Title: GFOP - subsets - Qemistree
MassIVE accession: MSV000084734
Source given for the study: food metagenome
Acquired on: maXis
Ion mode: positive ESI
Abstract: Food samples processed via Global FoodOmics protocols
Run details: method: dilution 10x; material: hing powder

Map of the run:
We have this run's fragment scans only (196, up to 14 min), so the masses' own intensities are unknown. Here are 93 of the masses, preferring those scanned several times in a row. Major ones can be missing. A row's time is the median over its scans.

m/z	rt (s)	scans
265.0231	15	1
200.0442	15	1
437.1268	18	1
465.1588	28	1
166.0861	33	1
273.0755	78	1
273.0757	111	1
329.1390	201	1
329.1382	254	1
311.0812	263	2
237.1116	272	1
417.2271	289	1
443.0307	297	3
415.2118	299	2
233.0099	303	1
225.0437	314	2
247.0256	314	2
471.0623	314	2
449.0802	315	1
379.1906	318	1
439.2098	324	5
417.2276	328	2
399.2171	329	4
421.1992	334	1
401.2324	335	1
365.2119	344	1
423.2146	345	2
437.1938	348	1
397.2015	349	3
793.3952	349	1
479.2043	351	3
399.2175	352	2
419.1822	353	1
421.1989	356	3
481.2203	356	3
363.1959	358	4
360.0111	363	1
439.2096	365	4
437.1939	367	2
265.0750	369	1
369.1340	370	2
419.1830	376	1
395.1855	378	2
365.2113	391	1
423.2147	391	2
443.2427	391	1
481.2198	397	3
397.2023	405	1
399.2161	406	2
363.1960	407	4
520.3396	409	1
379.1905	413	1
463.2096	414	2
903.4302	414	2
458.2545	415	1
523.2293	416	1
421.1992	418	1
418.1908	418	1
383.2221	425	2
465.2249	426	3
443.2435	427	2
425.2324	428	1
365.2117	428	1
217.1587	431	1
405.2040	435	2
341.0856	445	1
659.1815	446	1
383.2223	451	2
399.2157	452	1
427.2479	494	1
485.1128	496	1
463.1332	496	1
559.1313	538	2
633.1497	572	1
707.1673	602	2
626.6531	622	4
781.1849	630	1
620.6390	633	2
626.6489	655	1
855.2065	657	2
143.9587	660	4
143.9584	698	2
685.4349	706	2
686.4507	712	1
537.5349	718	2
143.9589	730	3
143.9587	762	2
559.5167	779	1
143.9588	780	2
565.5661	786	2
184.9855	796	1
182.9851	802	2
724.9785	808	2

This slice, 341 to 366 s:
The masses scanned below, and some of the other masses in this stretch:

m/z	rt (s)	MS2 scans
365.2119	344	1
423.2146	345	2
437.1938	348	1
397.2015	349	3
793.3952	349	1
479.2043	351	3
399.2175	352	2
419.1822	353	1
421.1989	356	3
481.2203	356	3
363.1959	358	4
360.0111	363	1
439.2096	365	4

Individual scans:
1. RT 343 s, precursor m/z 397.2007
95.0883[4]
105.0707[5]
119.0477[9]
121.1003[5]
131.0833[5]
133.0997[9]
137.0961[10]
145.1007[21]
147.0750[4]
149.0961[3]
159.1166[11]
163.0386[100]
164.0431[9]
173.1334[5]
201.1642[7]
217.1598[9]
Best ion formula, uncertain: C24H29O5+. Confidence 0.76.
Peaks: m/z 217.1598 C15H21O+ | m/z 201.1642 C15H21+ | m/z 173.1334 C13H17+ | m/z 159.1166 C12H15+ | m/z 145.1007 C11H13+ | m/z 137.0961 C9H13O+ | m/z 121.1003 C9H13+ | m/z 105.0707 C8H9+
Structure candidates for C24H28O5 [M+H]+, most likely first: C=C(C)C1CCC(C)=C(COc2ccc3ccc(=O)oc3c2)C1(C)CCC(=O)O 0.13 | not listed 0.87

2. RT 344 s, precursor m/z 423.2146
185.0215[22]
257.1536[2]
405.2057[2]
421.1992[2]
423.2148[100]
Tentatively CC1(O)CCC2C(C)(C)C(O)CCC2(C)C1COc1ccc2ccc(=O)oc2c1 or a related isomer (C24H32O5, [M+Na]+). Confidence 0.53.
Peaks: m/z 423.2148 C24H32NaO5+ (precursor) | m/z 405.2057 C24H30NaO4+ loss of H2O | m/z 257.1536 C17H21O2+ | m/z 185.0215 C9H6NaO3+
Structure candidates for C24H32O5 [M+Na]+, most likely first: CC1(O)CCC2C(C)(C)C(O)CCC2(C)C1COc1ccc2ccc(=O)oc2c1 0.12 | not listed 0.88

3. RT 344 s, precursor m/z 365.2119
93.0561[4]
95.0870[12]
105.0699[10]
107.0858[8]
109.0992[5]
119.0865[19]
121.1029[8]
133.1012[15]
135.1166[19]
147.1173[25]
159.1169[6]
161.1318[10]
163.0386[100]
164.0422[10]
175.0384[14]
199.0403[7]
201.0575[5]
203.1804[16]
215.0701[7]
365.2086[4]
Ion formula C24H29O3+; adduct and structure open. Confidence 1.00.
Peaks: m/z 365.2086 C24H29O3+ (precursor) | m/z 215.0701 C13H11O3+ | m/z 203.1804 C15H23+ | m/z 175.0384 C10H7O3+ | m/z 161.1318 C12H17+ | m/z 159.1169 C12H15+ | m/z 147.1173 C11H15+ | m/z 135.1166 C10H15+ | m/z 133.1012 C10H13+ | m/z 119.0865 C9H11+ | m/z 107.0858 C8H11+ | m/z 105.0699 C8H9+

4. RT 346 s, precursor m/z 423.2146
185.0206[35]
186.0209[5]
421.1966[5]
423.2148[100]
Ion formula C24H32NaO5+; adduct and structure open. Confidence 0.94.
Peaks: m/z 423.2148 C24H32NaO5+ (precursor) | m/z 185.0206 C9H6NaO3+
Structure candidates for C24H32O5 [M+Na]+, most likely first: CC(=CCOc1ccc2ccc(=O)oc2c1)CCC1C(C)(O)CCC(O)C1(C)C 0.07 | 10'R-karatavicinol, CC(=CCOc1ccc2ccc(=O)oc2c1)CCC=C(C)CCC(O)C(C)(C)O 0.04 | not listed 0.89

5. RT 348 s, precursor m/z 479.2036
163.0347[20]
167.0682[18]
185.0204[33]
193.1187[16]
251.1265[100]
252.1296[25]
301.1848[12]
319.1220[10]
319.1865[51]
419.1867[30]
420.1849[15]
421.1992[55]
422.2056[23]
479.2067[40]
Likely formula C26H32O7 ([M+Na]+, ion C26H32NaO7+). This scan alone may not settle the call. Confidence 0.89.
Peaks: m/z 479.2067 C26H32NaO7+ (precursor) | m/z 422.2056 C24H31NaO5+• | m/z 419.1867 C26H27O5+ | m/z 193.1187 C10H18NaO2+ | m/z 185.0204 C9H6NaO3+ | m/z 167.0682 C7H12NaO3+

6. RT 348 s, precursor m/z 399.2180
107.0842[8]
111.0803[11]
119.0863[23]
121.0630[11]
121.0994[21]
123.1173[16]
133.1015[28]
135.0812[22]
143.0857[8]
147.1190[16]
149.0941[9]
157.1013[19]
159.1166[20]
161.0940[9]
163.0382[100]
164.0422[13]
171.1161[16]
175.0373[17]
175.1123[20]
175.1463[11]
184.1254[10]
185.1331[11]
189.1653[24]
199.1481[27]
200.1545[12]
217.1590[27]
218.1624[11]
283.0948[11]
Best ion formula, uncertain: C24H31O5+. Confidence 0.69.
Peaks: m/z 283.0948 C17H15O4+ | m/z 217.1590 C15H21O+ | m/z 199.1481 C15H19+ | m/z 185.1331 C14H17+ | m/z 175.1123 C12H15O+ | m/z 171.1161 C13H15+ | m/z 159.1166 C12H15+ | m/z 157.1013 C12H13+ | m/z 143.0857 C11H11+ | m/z 135.0812 C9H11O+ | m/z 133.1015 C10H13+ | m/z 123.1173 C9H15+ | m/z 119.0863 C9H11+ | m/z 111.0803 C7H11O+

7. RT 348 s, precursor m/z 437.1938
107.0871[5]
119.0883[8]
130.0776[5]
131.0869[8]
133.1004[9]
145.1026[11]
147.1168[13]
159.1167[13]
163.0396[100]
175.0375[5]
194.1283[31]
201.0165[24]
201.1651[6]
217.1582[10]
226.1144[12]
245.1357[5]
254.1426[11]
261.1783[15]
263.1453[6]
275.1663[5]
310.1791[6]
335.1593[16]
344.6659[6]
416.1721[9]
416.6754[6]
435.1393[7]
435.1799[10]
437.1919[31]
Best ion formula, uncertain: C24H30NaO6+. Confidence 0.54.
Peaks: m/z 437.1919 C24H30NaO6+ (precursor) | m/z 245.1357 C10H22NaO5+ | m/z 217.1582 C15H21O+ | m/z 201.0165 C9H6NaO4+ | m/z 175.0375 C8H8NaO3+ | m/z 159.1167 C12H15+ | m/z 147.1168 C11H15+ | m/z 133.1004 C10H13+

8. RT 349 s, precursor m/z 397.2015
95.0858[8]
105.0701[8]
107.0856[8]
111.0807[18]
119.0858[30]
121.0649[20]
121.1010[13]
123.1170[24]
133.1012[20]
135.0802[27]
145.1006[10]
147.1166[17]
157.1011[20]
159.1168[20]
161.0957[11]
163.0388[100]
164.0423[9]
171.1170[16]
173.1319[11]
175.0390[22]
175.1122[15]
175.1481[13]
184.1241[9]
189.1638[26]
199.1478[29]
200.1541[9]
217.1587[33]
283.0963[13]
Ion formula C24H29O5+; adduct and structure open. Confidence 0.98. Class: Coumarins and derivatives.
Peaks: m/z 283.0963 C17H15O4+ | m/z 217.1587 C15H21O+ | m/z 199.1478 C15H19+ | m/z 189.1638 C14H21+ | m/z 175.1481 C13H19+ | m/z 175.1122 C12H15O+ | m/z 175.0390 C10H7O3+ | m/z 173.1319 C13H17+ | m/z 171.1170 C13H15+ | m/z 161.0957 C11H13O+ | m/z 159.1168 C12H15+ | m/z 157.1011 C12H13+ | m/z 147.1166 C11H15+ | m/z 145.1006 C11H13+ | m/z 135.0802 C9H11O+ | m/z 133.1012 C10H13+ | m/z 123.1170 C9H15+ | m/z 121.1010 C9H13+ | m/z 121.0649 C8H9O+ | m/z 119.0858 C9H11+ | m/z 111.0807 C7H11O+ | m/z 107.0856 C8H11+ | m/z 105.0701 C8H9+ | m/z 95.0858 C7H11+

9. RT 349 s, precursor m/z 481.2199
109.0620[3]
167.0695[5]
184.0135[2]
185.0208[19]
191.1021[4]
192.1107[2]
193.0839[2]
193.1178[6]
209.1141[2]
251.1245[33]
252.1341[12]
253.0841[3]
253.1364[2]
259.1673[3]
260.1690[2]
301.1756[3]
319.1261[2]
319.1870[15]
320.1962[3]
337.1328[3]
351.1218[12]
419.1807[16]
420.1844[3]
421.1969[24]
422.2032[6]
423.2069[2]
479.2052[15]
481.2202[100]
Likely formula C26H34O7 ([M+Na]+, ion C26H34NaO7+). Confidence 0.81.
Peaks: m/z 481.2202 C26H34NaO7+ (precursor) | m/z 421.1969 C24H30NaO5+ loss of C2H4O2 | m/z 419.1807 C24H28NaO5+ loss of C2H6O2 | m/z 351.1218 C19H20NaO5+ | m/z 319.1870 C17H28NaO4+ | m/z 301.1756 C17H26NaO3+ | m/z 259.1673 C15H24NaO2+ | m/z 253.0841 C14H14NaO3+ | m/z 251.1245 C12H20NaO4+ | m/z 209.1141 C10H18NaO3+ | m/z 193.0839 C9H14NaO3+ | m/z 185.0208 C9H6NaO3+ | m/z 167.0695 C9H11O3+ | m/z 109.0620 C5H10NaO+
Structure candidates for C26H34O7 [M+Na]+, most likely first: CC(=O)OC(CCC(C)=CC(O)CC(C)=CCOc1ccc2ccc(=O)oc2c1)C(C)(C)O (in silico) 0.11 | CC(=O)OC(CCC(C)(C)O)C(C)=CC(O)CC(C)=CCOc1ccc2ccc(=O)oc2c1 0.03 | not listed 0.86

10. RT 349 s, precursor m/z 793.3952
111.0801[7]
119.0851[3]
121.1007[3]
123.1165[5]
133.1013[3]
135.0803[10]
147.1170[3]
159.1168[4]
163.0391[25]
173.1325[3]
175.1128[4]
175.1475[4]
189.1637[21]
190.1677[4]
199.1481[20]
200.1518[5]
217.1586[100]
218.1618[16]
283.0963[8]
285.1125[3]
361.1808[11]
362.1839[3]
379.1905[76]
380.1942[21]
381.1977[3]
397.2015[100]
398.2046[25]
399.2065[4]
Best ion formula, uncertain: C48H57O10+. Another ion of the same compound would help confirm this. Confidence 0.82.
Peaks: m/z 397.2015 C24H29O5+ | m/z 379.1905 C24H27O4+ | m/z 361.1808 C24H25O3+ | m/z 283.0963 C17H15O4+ | m/z 217.1586 C15H21O+ | m/z 199.1481 C15H19+ | m/z 189.1637 C14H21+ | m/z 135.0803 C9H11O+ | m/z 123.1165 C9H15+ | m/z 111.0801 C7H11O+

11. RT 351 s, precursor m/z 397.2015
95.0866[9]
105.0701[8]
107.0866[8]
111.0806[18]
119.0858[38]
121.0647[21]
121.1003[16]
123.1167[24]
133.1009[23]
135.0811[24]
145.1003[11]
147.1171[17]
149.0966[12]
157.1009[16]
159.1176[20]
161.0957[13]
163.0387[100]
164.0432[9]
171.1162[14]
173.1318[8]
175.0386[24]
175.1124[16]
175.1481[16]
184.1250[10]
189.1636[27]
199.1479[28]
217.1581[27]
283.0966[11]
Likely formula C24H28O5 ([M+H]+, ion C24H29O5+). Confidence 0.78. Class: Coumarins and derivatives.
Peaks: m/z 283.0966 C17H15O4+ | m/z 217.1581 C15H21O+ | m/z 199.1479 C15H19+ | m/z 189.1636 C14H21+ | m/z 175.1481 C13H19+ | m/z 175.1124 C12H15O+ | m/z 175.0386 C10H7O3+ | m/z 173.1318 C13H17+ | m/z 171.1162 C13H15+ | m/z 161.0957 C11H13O+ | m/z 159.1176 C12H15+ | m/z 157.1009 C12H13+ | m/z 149.0966 C10H13O+ | m/z 147.1171 C11H15+ | m/z 145.1003 C11H13+ | m/z 135.0811 C9H11O+ | m/z 133.1009 C10H13+ | m/z 123.1167 C9H15+ | m/z 121.1003 C9H13+ | m/z 121.0647 C8H9O+ | m/z 119.0858 C9H11+ | m/z 111.0806 C7H11O+ | m/z 107.0866 C8H11+ | m/z 105.0701 C8H9+
Structure candidates for C24H28O5 [M+H]+, most likely first: ferocaulidin, CC1=CC(=O)C2C(C)(C)C(O)CCC2(C)C1COc1ccc2ccc(=O)oc2c1 0.43 | C=C(C)C1CCC(C)=C(COc2ccc3ccc(=O)oc3c2)C1(C)CCC(=O)O 0.08 | not listed 0.49

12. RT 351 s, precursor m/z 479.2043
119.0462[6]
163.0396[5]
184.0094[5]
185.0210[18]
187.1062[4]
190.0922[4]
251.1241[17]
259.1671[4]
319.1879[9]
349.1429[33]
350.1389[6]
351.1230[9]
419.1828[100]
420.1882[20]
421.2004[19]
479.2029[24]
Likely formula C26H32O7 ([M+Na]+, ion C26H32NaO7+). Confidence 0.92. Class: Prenol lipids.
Peaks: m/z 479.2029 C26H32NaO7+ (precursor) | m/z 419.1828 C24H28NaO5+ loss of C2H4O2 | m/z 351.1230 C21H19O5+ | m/z 259.1671 C15H24NaO2+ | m/z 251.1241 C12H20NaO4+ | m/z 185.0210 C9H6NaO3+ | m/z 119.0462 C6H8NaO+

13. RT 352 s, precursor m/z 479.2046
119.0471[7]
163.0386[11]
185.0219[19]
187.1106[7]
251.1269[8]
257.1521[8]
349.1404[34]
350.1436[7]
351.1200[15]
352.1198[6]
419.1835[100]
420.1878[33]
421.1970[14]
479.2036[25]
Likely formula C26H32O7 ([M+Na]+, ion C26H32NaO7+). Confidence 0.93. Class: Prenol lipids.
Peaks: m/z 479.2036 C26H32NaO7+ (precursor) | m/z 421.1970 C24H30NaO5+ loss of C2H2O2 | m/z 419.1835 C24H28NaO5+ loss of C2H4O2 | m/z 351.1200 C19H20NaO5+ | m/z 349.1404 C20H22NaO4+ | m/z 187.1106 C13H15O+ | m/z 185.0219 C9H6NaO3+ | m/z 119.0471 C6H8NaO+

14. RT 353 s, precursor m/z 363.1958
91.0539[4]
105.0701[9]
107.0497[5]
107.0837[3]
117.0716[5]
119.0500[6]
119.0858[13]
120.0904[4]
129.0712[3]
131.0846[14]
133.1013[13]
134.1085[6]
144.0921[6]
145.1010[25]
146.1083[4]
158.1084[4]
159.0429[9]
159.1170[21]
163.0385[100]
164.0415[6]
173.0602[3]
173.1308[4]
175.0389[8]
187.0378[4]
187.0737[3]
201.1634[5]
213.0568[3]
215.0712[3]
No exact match. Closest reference: 7-[(6-hydroxy-2,5,5,8a-tetramethyl-1,4,4a,6,7,8-hexahydronaphthalen-1-yl)methoxy]chromen-2-one, CC1=CCC2C(C)(C)C(O)CCC2(C)C1COc1ccc2ccc(=O)oc2c1 ([M+H-H2O]+ 365.2111), shifted by -2.0157 (-H2). Ion formula C24H27O3+. The link is tentative.
Peaks: m/z 215.0712 C13H11O3+ | m/z 201.1634 C15H21+ | m/z 175.0389 C10H7O3+ | m/z 159.1170 C12H15+ | m/z 145.1010 C11H13+ | m/z 133.1013 C10H13+ | m/z 131.0846 C10H11+ | m/z 119.0858 C9H11+ | m/z 119.0500 C8H7O+ | m/z 107.0497 C7H7O+ | m/z 105.0701 C8H9+ | m/z 91.0539 C7H7+

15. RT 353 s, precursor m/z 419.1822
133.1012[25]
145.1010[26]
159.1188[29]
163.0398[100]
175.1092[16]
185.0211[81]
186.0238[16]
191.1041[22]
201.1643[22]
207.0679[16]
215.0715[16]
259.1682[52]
Appears at about the same time as scan 11, and together they fit one molecule, C24H28O5, as [M+H]+ there and [M+Na]+ here. The ion is then C24H28NaO5+.
Peaks: m/z 215.0715 C13H11O3+ | m/z 201.1643 C15H21+ | m/z 191.1041 C10H16NaO2+ | m/z 185.0211 C9H6NaO3+ | m/z 175.1092 C10H16NaO+ | m/z 145.1010 C11H13+ | m/z 133.1012 C10H13+

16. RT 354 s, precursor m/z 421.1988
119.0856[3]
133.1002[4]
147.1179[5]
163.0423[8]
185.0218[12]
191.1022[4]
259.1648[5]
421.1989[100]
Comes out with scan 5, and together they fit one molecule, C26H32O7, as [M+Na]+ there and [M+H-2H2O]+ here. From this scan alone: Best ion formula, uncertain: C24H30NaO5+. This scan alone may not settle the call.

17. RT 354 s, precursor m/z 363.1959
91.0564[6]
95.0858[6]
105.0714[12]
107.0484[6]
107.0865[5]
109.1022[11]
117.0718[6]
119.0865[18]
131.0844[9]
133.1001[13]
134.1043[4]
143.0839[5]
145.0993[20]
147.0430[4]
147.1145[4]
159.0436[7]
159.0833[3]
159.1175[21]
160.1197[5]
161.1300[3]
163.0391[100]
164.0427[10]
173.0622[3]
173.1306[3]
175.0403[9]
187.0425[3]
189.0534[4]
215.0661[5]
Ion formula C24H27O3+; adduct and structure open. Confidence 0.99.
Peaks: m/z 189.0534 C11H9O3+ | m/z 159.1175 C12H15+ | m/z 159.0436 C10H7O2+ | m/z 133.1001 C10H13+ | m/z 119.0865 C9H11+ | m/z 109.1022 C8H13+ | m/z 107.0865 C8H11+ | m/z 107.0484 C7H7O+ | m/z 95.0858 C7H11+

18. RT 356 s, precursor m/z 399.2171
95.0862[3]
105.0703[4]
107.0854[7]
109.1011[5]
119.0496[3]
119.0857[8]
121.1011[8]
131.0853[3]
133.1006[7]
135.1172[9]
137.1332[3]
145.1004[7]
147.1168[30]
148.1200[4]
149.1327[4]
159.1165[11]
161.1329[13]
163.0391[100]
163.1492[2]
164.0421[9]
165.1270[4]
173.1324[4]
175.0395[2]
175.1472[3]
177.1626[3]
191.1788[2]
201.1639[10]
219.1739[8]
Likely formula C24H30O5 ([M+H]+, ion C24H31O5+). Confidence 0.94. Class: Coumarins and derivatives.
Peaks: m/z 219.1739 C15H23O+ | m/z 201.1639 C15H21+ | m/z 161.1329 C12H17+ | m/z 159.1165 C12H15+ | m/z 147.1168 C11H15+ | m/z 145.1004 C11H13+ | m/z 135.1172 C10H15+ | m/z 133.1006 C10H13+ | m/z 121.1011 C9H13+ | m/z 119.0857 C9H11+ | m/z 109.1011 C8H13+ | m/z 107.0854 C8H11+ | m/z 105.0703 C8H9+
Structure candidates for C24H30O5 [M+H]+, most likely first: Gumosin, CC1(O)C=CC2C(C)(C)C(O)CCC2(C)C1COc1ccc2ccc(=O)oc2c1 0.05 | C=C(C)C(CCC(C)=CCCC(C)=CCOc1ccc2ccc(=O)oc2c1)OO 0.04 | CC(=CCCC(C)=CCOc1ccc2ccc(=O)oc2c1)CC=CC(C)(C)OO 0.04 | not listed 0.87

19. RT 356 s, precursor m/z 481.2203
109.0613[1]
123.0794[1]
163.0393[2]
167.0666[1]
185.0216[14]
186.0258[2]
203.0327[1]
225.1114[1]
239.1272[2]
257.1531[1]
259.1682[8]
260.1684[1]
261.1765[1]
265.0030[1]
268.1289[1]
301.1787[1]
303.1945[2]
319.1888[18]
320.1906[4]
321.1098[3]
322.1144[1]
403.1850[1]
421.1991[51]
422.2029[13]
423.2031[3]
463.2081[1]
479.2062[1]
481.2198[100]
Likely formula C26H34O7 ([M+Na]+, ion C26H34NaO7+). Confidence 0.95.
Peaks: m/z 481.2198 C26H34NaO7+ (precursor) | m/z 421.1991 C24H30NaO5+ loss of C2H4O2 | m/z 321.1098 C18H18NaO4+ | m/z 185.0216 C9H6NaO3+

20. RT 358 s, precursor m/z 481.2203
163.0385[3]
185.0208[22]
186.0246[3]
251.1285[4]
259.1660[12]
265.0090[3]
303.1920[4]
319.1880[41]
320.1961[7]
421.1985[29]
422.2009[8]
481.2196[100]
Likely formula C26H34O7 ([M+Na]+, ion C26H34NaO7+). Confidence 0.98.
Peaks: m/z 481.2196 C26H34NaO7+ (precursor) | m/z 421.1985 C24H30NaO5+ loss of C2H4O2 | m/z 319.1880 C17H28NaO4+ | m/z 303.1920 C17H28NaO3+ | m/z 259.1660 C15H24NaO2+ | m/z 251.1285 C14H19O4+ | m/z 185.0208 C9H6NaO3+

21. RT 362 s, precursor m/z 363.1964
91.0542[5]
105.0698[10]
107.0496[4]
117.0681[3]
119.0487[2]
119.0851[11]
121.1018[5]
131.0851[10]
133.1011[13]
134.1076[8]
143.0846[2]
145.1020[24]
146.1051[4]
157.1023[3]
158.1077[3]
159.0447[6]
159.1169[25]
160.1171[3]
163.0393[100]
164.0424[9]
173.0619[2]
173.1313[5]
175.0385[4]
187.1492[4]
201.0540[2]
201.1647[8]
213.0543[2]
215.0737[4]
Ion formula C24H27O3+; adduct and structure open. Confidence 0.99.
Peaks: m/z 201.1647 C15H21+ | m/z 175.0385 C10H7O3+ | m/z 159.1169 C12H15+ | m/z 159.0447 C10H7O2+ | m/z 145.1020 C11H13+ | m/z 133.1011 C10H13+ | m/z 131.0851 C10H11+ | m/z 121.1018 C9H13+ | m/z 119.0851 C9H11+ | m/z 107.0496 C7H7O+ | m/z 105.0698 C8H9+ | m/z 91.0542 C7H7+

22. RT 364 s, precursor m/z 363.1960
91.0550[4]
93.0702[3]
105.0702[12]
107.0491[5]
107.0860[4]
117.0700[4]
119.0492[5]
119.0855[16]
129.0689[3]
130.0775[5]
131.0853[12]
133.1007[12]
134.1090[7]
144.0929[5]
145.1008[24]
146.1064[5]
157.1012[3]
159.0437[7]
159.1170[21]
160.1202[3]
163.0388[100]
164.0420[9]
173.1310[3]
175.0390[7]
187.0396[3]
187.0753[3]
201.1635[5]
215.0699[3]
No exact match. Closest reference: 7-[(6-hydroxy-2,5,5,8a-tetramethyl-1,4,4a,6,7,8-hexahydronaphthalen-1-yl)methoxy]chromen-2-one, CC1=CCC2C(C)(C)C(O)CCC2(C)C1COc1ccc2ccc(=O)oc2c1 ([M+H-H2O]+ 365.2111), shifted by -2.0157 (-H2). That gives C24H27O3+. The link is tentative.
Peaks: m/z 215.0699 C13H11O3+ | m/z 201.1635 C15H21+ | m/z 175.0390 C10H7O3+ | m/z 159.1170 C12H15+ | m/z 159.0437 C10H7O2+ | m/z 145.1008 C11H13+ | m/z 133.1007 C10H13+ | m/z 131.0853 C10H11+ | m/z 119.0855 C9H11+ | m/z 119.0492 C8H7O+ | m/z 117.0700 C9H9+ | m/z 107.0860 C8H11+ | m/z 107.0491 C7H7O+ | m/z 105.0702 C8H9+ | m/z 93.0702 C7H9+ | m/z 91.0550 C7H7+

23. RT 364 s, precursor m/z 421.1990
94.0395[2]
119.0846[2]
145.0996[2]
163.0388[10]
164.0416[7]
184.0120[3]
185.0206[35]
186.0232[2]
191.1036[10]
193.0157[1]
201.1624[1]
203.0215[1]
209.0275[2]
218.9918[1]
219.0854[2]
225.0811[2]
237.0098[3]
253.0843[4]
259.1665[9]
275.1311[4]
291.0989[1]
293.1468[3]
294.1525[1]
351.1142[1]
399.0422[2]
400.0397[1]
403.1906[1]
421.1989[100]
This mass peaks at the same time as that of scan 5, and the two masses fit one molecule, C26H32O7, as [M+Na]+ there and [M+H-2H2O]+ here. Going by this scan only: Likely formula C24H30O5 ([M+Na]+, ion C24H30NaO5+). Confidence 0.80.
Peaks: m/z 421.1989 C24H30NaO5+ (precursor) | m/z 259.1665 C15H24NaO2+ | m/z 191.1036 C10H16NaO2+ | m/z 185.0206 C9H6NaO3+ | m/z 119.0846 C9H11+

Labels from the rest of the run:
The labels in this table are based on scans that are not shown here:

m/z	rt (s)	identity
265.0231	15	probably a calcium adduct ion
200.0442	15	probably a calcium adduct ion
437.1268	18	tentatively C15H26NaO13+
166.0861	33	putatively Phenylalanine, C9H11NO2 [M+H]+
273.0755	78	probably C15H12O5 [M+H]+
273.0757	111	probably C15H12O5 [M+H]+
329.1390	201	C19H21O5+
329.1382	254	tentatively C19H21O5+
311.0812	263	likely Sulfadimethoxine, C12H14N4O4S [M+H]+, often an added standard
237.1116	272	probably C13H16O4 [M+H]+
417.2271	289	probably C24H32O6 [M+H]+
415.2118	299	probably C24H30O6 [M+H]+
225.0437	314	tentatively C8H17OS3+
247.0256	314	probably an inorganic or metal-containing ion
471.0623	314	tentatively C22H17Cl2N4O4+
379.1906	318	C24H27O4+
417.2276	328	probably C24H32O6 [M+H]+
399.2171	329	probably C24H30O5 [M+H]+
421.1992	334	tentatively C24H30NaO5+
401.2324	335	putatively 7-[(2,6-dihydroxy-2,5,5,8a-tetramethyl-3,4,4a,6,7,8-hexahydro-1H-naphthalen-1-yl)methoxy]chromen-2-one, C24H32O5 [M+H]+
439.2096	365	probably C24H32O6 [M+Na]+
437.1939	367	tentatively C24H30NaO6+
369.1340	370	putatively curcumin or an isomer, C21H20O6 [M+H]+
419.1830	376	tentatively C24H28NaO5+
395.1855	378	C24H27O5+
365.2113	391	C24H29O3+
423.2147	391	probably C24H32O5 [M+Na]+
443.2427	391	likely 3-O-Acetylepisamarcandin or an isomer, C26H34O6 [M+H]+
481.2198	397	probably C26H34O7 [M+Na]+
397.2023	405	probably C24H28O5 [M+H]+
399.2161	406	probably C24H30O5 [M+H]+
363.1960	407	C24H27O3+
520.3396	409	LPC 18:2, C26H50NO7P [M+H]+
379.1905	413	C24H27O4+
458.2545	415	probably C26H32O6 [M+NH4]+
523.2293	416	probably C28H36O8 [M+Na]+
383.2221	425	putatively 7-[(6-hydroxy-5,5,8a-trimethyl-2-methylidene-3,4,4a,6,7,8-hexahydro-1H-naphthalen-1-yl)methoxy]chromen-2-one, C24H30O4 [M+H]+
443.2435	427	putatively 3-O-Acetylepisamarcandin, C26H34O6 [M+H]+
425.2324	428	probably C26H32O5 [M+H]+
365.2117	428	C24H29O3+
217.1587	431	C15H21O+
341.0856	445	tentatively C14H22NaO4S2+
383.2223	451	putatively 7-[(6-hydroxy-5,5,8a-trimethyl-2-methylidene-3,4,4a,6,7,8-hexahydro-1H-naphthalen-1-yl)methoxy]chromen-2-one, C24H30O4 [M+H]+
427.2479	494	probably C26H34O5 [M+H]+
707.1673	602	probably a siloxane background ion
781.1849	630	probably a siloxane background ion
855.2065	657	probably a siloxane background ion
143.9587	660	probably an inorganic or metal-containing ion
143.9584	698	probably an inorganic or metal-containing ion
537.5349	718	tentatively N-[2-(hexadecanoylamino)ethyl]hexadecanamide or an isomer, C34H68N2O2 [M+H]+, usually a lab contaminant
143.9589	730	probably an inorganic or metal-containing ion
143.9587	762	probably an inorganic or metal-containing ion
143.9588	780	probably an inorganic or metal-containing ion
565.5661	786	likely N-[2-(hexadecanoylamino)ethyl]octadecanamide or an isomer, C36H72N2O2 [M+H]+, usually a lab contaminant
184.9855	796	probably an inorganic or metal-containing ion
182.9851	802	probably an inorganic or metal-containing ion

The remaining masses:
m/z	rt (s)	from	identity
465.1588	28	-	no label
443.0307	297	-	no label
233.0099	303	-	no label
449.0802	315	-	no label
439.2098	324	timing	probably [M+Na]+ of the molecule that gives 417.2276 (C24H32O6)
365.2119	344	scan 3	C24H29O3+
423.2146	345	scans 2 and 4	tentatively CC1(O)CCC2C(C)(C)C(O)CCC2(C)C1COc1ccc2ccc(=O)oc2c1 or an isomer, C24H32O5 [M+Na]+
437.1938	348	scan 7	tentatively C24H30NaO6+
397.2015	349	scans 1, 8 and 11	probably C24H28O5 [M+H]+
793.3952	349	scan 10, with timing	probably [2M+H]+ of the molecule that gives 397.2015 (C24H28O5)
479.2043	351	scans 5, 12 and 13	probably C26H32O7 [M+Na]+
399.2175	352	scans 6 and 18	probably C24H30O5 [M+H]+
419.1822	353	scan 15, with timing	probably [M+Na]+ of the molecule that gives 397.2015 (C24H28O5)
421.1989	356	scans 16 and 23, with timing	probably [M+Na]+ of the molecule that gives 399.2175 (C24H30O5)
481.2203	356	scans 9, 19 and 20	probably C26H34O7 [M+Na]+
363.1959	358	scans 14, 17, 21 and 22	C24H27O3+
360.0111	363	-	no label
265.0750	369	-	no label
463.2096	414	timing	probably [M+Na]+ of the molecule that gives 458.2545 (C26H32O6)
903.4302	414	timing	probably [2M+Na]+ of the molecule that gives 458.2545 (C26H32O6)
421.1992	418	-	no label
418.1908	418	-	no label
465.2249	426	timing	probably [M+Na]+ of the molecule that gives 443.2435 (putatively 3-O-Acetylepisamarcandin)
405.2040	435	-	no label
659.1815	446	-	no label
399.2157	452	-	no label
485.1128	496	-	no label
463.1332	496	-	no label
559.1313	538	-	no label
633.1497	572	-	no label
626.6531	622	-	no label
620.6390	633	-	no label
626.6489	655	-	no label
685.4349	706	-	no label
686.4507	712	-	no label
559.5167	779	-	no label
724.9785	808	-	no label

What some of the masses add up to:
- At 328 s, 2 masses probably come from one molecule, C24H32O6: 417.2276 [M+H]+ and 439.2098 [M+Na]+.
- At 349 s, 3 masses probably come from one molecule, C24H28O5: 397.2015 [M+H]+, 419.1822 [M+Na]+ and 793.3952 [2M+H]+.
- At 352 s, 2 masses probably come from one molecule, C24H30O5: 399.2175 [M+H]+ and 421.1989 [M+Na]+.
- At 415 s, 3 masses probably come from one molecule, C26H32O6: 458.2545 [M+NH4]+, 463.2096 [M+Na]+ and 903.4302 [2M+Na]+.
- At 427 s, 2 masses probably come from one molecule, putatively 3-O-Acetylepisamarcandin (C26H34O6): 443.2435 [M+H]+ and 465.2249 [M+Na]+.